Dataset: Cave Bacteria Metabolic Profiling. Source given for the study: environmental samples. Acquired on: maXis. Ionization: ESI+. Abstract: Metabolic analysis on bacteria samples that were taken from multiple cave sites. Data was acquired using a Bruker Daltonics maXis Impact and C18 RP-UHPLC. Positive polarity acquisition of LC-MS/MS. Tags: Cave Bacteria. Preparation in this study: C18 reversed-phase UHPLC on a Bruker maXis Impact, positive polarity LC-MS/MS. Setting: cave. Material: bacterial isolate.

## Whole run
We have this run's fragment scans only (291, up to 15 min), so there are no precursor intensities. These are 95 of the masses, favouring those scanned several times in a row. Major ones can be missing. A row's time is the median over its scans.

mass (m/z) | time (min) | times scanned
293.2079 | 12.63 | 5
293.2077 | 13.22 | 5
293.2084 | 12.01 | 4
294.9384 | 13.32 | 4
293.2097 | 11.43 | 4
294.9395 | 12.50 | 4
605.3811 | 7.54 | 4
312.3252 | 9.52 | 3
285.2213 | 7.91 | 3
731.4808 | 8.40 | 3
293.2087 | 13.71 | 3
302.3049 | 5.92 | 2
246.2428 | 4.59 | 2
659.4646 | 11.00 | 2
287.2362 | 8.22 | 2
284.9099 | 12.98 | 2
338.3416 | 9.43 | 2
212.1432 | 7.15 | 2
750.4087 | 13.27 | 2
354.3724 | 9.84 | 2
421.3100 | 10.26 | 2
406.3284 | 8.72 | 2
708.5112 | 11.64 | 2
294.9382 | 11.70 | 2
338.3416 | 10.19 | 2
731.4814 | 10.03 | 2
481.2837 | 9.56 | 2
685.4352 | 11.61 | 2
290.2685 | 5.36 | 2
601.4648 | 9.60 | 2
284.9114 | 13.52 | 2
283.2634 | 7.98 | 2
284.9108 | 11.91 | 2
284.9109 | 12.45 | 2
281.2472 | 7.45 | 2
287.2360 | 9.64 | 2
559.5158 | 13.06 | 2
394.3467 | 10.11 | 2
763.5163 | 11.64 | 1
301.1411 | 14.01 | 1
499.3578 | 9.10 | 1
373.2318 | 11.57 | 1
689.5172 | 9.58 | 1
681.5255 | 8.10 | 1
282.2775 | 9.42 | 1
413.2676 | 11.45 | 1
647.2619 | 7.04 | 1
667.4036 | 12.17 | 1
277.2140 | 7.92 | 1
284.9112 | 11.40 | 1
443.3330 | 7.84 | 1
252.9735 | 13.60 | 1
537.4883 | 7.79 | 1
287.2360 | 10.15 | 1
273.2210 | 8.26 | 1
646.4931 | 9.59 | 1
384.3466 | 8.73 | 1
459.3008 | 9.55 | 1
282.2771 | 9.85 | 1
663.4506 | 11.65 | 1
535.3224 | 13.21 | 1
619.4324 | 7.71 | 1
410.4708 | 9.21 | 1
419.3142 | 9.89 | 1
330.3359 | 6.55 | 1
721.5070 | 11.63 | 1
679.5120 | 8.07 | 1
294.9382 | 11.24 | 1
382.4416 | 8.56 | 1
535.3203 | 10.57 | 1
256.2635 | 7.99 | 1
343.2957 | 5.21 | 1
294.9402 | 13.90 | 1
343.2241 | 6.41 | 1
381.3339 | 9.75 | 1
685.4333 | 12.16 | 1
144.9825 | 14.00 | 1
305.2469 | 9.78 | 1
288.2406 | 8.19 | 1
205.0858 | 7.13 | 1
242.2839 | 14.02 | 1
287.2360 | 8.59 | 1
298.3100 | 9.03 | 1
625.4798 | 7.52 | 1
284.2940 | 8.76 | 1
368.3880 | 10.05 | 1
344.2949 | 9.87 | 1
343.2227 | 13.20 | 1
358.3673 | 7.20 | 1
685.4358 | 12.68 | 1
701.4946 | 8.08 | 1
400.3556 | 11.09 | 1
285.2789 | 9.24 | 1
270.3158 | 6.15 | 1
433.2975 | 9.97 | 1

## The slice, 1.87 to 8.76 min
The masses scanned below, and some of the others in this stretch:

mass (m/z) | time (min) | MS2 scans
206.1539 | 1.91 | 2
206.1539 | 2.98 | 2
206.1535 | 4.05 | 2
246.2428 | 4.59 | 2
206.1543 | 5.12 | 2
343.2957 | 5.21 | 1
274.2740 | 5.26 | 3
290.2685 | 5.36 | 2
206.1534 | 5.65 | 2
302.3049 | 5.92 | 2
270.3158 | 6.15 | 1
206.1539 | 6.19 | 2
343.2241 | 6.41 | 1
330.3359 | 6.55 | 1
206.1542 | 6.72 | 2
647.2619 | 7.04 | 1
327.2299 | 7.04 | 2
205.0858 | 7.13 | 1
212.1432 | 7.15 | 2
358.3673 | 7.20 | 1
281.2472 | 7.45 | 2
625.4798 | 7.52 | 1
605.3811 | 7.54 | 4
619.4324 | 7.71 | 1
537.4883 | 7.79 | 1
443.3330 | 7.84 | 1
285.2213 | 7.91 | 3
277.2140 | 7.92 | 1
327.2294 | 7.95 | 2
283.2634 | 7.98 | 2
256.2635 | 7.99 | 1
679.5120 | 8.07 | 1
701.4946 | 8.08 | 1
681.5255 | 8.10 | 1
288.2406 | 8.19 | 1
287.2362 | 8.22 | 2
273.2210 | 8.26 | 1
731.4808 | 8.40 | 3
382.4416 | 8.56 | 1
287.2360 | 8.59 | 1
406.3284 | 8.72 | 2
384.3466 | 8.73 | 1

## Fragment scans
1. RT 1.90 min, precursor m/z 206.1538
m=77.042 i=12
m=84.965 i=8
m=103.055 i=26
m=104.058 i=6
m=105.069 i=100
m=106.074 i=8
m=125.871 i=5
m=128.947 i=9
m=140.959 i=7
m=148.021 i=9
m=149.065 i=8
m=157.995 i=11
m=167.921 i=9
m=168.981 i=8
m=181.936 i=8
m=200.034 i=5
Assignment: Best ion formula, uncertain: C13H20NO+.
Peak formulas, by exact mass: 103.055 C8H7+; 105.069 C8H9+

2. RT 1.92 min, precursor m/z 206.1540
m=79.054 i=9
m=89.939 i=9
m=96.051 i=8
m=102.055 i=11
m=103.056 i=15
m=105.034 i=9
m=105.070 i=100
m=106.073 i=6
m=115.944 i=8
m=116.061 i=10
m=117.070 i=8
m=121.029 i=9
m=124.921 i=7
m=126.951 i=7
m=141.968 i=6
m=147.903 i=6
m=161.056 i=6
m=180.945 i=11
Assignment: The ion is C13H20NO+.
Peak formulas, by exact mass: 79.054 C6H7+; 105.034 C7H5O+; 105.070 C8H9+; 117.070 C9H9+ (loss of C4H11NO)

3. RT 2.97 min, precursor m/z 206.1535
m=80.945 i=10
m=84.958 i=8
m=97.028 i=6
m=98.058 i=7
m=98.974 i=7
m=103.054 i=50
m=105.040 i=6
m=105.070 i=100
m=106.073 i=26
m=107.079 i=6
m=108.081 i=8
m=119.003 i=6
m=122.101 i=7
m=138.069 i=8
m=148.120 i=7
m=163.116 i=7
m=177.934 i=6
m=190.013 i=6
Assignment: Best ion formula, uncertain: C13H20NO+.
Peak formulas, by exact mass: 98.058 C5H8NO+; 103.054 C8H7+; 105.070 C8H9+; 108.081 C7H10N+ (loss of C6H10O)

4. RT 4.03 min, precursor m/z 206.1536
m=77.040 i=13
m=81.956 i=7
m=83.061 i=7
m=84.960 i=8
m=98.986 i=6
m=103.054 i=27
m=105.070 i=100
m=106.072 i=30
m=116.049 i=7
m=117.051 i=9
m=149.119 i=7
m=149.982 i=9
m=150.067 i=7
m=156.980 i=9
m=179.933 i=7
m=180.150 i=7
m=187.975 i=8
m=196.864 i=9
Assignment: The ion is C13H20NO+. A better scan would help confirm this.
Peak formulas, by exact mass: 77.040 C6H5+; 103.054 C8H7+; 105.070 C8H9+

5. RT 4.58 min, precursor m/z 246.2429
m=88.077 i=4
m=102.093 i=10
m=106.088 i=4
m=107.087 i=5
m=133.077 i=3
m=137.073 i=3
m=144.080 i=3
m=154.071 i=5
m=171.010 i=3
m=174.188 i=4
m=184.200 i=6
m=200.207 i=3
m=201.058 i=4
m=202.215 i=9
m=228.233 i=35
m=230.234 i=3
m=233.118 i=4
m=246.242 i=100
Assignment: Best ion formula, uncertain: C14H32NO2+.
Peak formulas, by exact mass: 88.077 C4H10NO+; 106.088 C4H12NO2+; 107.087 C8H11+; 202.215 C12H28NO+ (loss of C2H4O); 228.233 C14H30NO+ (loss of H2O); 246.242 precursor
Chance of each structure for C14H28O2 [M+NH4]+: Myristic acid, CCCCCCCCCCCCCC(=O)O, p=25%; not listed, p=75%

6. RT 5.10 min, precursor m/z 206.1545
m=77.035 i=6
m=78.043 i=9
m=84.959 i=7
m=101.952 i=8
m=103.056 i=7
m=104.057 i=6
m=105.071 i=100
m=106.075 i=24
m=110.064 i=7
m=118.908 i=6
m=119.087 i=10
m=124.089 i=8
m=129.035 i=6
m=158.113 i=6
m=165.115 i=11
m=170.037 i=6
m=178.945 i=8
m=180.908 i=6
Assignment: Ion C13H20NO+, likely [M+H]+ of C13H19NO; structure open.
Peak formulas, by exact mass: 103.056 C8H7+; 105.071 C8H9+; 119.087 C9H11+ (loss of C4H9NO)

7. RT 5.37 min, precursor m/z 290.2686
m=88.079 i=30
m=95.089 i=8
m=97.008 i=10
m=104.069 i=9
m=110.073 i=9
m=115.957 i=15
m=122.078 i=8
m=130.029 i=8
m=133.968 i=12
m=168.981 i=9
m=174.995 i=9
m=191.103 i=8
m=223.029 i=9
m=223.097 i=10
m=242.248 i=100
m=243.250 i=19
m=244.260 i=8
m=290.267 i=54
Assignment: Best ion formula, uncertain: C16H36NO3+. A better scan would help confirm this.
Peak formulas, by exact mass: 242.248 C15H32NO+ (loss of CH4O2); 290.267 precursor

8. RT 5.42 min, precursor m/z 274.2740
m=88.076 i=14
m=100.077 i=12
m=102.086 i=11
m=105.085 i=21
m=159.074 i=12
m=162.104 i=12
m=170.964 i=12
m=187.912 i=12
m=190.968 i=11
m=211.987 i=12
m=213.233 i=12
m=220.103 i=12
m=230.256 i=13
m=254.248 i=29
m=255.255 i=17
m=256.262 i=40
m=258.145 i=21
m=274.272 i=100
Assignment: Best ion formula, uncertain: C16H36NO2+.

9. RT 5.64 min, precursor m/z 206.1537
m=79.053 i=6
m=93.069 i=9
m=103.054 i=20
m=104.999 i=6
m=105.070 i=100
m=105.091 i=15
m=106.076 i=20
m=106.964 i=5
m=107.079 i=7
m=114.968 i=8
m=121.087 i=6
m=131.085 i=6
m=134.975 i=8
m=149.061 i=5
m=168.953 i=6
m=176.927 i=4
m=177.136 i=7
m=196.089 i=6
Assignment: The ion is C13H20NO+. A better scan would help confirm this.
Peak formulas, by exact mass: 79.053 C6H7+; 93.069 C7H9+; 103.054 C8H7+; 105.070 C8H9+; 131.085 C10H11+ (loss of C3H9NO)

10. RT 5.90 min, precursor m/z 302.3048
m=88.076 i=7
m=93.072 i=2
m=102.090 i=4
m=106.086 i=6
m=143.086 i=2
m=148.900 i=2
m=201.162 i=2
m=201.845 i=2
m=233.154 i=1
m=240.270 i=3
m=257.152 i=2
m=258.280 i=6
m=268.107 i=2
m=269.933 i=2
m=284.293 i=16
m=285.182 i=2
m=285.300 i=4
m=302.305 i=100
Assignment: The ion is C18H40NO2+.
Peak formulas, by exact mass: 88.076 C4H10NO+; 102.090 C5H12NO+; 106.086 C4H12NO2+; 240.270 C16H34N+ (loss of C2H6O2); 258.280 C16H36NO+ (loss of C2H4O); 284.293 C18H38NO+ (loss of H2O); 302.305 precursor
Chance of each structure: stearic acid, CCCCCCCCCCCCCCCCCC(=O)O as [M+NH4]+, p=15%; 2,2'-(Tetradecylimino)diethanol, CCCCCCCCCCCCCCN(CCO)CCO as [M+H]+, p=5%; not listed, p=80%

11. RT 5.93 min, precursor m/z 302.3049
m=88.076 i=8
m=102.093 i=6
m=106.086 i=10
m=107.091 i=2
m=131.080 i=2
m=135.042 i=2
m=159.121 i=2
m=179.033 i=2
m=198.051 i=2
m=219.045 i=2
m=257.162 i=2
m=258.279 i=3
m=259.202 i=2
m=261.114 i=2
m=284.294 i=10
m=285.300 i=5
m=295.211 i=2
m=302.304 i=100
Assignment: The ion is C18H40NO2+.

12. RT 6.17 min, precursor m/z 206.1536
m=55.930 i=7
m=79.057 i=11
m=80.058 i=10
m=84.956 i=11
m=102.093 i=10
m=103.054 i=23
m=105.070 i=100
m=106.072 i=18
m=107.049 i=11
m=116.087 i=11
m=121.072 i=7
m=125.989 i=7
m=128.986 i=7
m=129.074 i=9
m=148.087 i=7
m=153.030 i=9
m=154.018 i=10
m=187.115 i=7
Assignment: Best ion formula, uncertain: C13H20NO+.
Peak formulas, by exact mass: 102.093 C5H12NO+; 103.054 C8H7+; 105.070 C8H9+; 107.049 C7H7O+ (loss of C6H13N)

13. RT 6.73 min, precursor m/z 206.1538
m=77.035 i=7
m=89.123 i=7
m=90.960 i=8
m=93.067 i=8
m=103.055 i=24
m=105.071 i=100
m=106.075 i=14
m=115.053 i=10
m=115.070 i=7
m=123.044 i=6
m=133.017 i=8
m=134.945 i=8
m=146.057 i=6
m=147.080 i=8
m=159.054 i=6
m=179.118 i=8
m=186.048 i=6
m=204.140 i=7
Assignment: Best ion formula, uncertain: C13H20NO+.
Peak formulas, by exact mass: 103.055 C8H7+; 105.071 C8H9+; 147.080 C10H11O+ (loss of C3H9N)

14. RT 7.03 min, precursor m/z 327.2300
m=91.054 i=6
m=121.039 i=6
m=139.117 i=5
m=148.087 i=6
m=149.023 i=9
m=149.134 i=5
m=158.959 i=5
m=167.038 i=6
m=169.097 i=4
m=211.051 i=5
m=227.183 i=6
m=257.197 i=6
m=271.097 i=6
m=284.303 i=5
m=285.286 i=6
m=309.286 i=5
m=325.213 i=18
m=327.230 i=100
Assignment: Best ion formula, uncertain: C22H31O2+. A better scan would help confirm this.

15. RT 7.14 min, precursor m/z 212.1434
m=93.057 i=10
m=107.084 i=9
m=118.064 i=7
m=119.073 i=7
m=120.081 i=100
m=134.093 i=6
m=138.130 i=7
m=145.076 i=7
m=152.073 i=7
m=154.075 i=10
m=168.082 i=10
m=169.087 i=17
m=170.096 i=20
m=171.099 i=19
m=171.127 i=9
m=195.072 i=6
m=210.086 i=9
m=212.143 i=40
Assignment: Ion C15H18N+, likely [M+H]+ of C15H17N; structure open.
Peak formulas, by exact mass: 107.084 C8H11+; 118.064 C8H8N+ (loss of C7H10); 120.081 C8H10N+ (loss of C7H8); 168.082 C12H10N+ (loss of C3H8); 170.096 C12H12N+ (loss of C3H6); 212.143 precursor
Chance of each structure for C15H17N [M+H]+: N-phenyl-4-propan-2-ylaniline, CC(C)c1ccc(Nc2ccccc2)cc1, p=17%; not listed, p=83%

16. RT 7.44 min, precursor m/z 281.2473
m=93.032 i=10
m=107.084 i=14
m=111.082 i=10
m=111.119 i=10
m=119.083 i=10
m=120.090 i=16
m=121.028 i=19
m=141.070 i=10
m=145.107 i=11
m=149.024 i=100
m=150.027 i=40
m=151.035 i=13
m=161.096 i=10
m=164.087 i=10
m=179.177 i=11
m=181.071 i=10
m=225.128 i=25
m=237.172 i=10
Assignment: Best ion formula, uncertain: C18H33O2+. A better scan would help confirm this. Some main peaks are unassigned, so the spectrum may be mixed.

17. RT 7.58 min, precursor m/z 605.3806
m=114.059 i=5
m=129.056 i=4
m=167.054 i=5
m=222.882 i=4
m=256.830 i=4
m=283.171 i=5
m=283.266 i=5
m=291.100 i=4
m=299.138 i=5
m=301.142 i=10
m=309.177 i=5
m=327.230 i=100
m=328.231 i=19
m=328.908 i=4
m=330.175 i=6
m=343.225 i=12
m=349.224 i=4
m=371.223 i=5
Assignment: Formula candidates: C31H58O9P+, score 0.14.

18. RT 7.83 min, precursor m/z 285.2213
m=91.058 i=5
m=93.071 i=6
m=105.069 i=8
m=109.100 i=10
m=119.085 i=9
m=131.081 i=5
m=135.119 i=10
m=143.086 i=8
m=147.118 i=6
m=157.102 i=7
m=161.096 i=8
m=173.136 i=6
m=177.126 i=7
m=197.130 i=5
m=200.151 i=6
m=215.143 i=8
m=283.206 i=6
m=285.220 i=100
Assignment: Best ion formula, uncertain: C20H29O+.
Peak formulas, by exact mass: 93.071 C7H9+; 105.069 C8H9+; 109.100 C8H13+; 119.085 C9H11+; 135.119 C10H15+; 143.086 C11H11+; 147.118 C11H15+; 157.102 C12H13+; 161.096 C11H13O+; 177.126 C12H17O+; 215.143 C15H19O+ (loss of C5H10); 285.220 precursor
Chance of each structure for C20H28O [M+H]+: Lynestrenol, C#CC1(O)CCC2C3CCC4=CCCCC4C3CCC21C, p=11%; 3,4-didehydro retinol, CC(C=CC1=C(C)C=CCC1(C)C)=CC=CC(C)=CCO, p=6%; not listed, p=83%

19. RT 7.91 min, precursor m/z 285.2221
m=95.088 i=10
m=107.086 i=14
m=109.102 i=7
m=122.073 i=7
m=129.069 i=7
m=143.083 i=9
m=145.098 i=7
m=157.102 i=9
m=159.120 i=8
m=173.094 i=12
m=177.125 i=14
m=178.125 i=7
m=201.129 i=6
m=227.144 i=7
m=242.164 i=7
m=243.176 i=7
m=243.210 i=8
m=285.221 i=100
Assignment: Best ion formula, uncertain: C20H29O+.

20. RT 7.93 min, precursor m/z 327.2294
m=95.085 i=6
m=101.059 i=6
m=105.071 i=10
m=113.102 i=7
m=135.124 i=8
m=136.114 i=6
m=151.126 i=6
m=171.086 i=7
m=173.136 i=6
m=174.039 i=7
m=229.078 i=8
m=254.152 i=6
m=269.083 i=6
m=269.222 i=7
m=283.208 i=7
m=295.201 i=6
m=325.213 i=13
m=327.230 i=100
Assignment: The ion is C20H32NaO2+. This ion alone may not settle the call.

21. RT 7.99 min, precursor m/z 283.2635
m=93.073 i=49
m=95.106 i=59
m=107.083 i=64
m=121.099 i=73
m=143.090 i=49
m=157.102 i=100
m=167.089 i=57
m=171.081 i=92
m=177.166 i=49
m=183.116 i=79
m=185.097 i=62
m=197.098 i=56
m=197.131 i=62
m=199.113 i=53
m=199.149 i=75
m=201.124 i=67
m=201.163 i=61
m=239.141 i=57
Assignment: Best ion formula, uncertain: C18H35O2+. Some main peaks are unassigned, so the spectrum may be mixed.

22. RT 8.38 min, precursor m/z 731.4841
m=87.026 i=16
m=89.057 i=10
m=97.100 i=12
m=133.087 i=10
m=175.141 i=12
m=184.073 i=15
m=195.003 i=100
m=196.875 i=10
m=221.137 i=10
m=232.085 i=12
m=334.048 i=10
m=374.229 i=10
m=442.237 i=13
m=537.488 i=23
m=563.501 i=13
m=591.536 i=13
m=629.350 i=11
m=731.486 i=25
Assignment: Best ion formula, uncertain: C37H73NaO10P+.
Peak formulas, by exact mass: 97.100 C7H13+; 591.536 C36H72NaO4+; 731.486 precursor

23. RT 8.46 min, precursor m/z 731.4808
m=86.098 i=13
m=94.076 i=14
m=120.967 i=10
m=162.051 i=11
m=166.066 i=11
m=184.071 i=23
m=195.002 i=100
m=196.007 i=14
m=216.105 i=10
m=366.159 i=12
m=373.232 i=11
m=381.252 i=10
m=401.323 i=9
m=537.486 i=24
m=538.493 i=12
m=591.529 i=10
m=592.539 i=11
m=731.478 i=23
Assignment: Small ions: 86.098 C5H12N+.

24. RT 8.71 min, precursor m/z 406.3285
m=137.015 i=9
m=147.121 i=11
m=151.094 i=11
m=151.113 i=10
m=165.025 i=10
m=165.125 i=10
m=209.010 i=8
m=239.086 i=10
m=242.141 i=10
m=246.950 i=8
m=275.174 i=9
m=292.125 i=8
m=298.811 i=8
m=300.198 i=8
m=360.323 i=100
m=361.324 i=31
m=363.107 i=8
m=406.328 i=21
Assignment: Best ion formula, uncertain: C25H44NO3+. A better scan would help confirm this.
Peak formulas, by exact mass: 151.113 C10H15O+; 360.323 C24H42NO+ (loss of CH2O2); 406.328 precursor

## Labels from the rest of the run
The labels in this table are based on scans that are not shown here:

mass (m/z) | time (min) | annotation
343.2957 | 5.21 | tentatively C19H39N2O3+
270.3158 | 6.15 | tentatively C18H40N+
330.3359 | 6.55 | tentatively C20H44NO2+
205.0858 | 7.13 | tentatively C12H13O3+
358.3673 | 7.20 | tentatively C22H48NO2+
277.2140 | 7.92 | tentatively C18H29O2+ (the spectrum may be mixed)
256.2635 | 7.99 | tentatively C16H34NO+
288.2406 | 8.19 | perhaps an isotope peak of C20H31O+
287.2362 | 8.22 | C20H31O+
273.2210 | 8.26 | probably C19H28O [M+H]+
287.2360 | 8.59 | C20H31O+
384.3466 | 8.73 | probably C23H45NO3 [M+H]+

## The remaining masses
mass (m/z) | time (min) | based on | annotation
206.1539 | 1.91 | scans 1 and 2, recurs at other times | tentatively C13H20NO+ (perhaps background, or a peak's tail)
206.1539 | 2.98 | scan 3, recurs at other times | tentatively C13H20NO+ (perhaps background, or a peak's tail)
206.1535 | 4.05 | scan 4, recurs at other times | probably C13H20NO+ (perhaps background, or a peak's tail)
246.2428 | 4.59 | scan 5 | tentatively C14H32NO2+
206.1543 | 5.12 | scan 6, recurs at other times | probably C13H19NO [M+H]+ (perhaps background, or a peak's tail)
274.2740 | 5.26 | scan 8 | tentatively C16H36NO2+
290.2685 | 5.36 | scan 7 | tentatively C16H36NO3+
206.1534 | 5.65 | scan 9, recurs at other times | probably C13H20NO+ (perhaps background, or a peak's tail)
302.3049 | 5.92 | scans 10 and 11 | C18H40NO2+
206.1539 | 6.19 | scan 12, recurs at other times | tentatively C13H20NO+ (perhaps background, or a peak's tail)
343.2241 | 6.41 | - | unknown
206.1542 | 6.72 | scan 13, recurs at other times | tentatively C13H20NO+ (perhaps background, or a peak's tail)
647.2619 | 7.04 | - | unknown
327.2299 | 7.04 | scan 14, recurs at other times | tentatively C22H31O2+ (perhaps background, or a peak's tail)
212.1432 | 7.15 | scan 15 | probably C15H17N [M+H]+
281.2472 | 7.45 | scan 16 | tentatively C18H33O2+ (the spectrum may be mixed)
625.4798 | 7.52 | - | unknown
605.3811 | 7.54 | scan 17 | unknown
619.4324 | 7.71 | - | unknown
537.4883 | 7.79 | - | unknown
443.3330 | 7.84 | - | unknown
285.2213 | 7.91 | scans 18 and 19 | tentatively C20H29O+
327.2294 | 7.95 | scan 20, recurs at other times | probably C20H32NaO2+ (perhaps background, or a peak's tail)
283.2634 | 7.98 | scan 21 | tentatively C18H35O2+ (the spectrum may be mixed)
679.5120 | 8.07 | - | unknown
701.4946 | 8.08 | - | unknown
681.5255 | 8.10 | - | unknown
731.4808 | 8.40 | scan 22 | tentatively C37H73NaO10P+
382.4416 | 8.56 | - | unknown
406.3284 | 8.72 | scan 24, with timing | tentatively C25H44NO3+, though it may just be [M+Na]+ of the molecule that gives 384.3466 (C23H45NO3)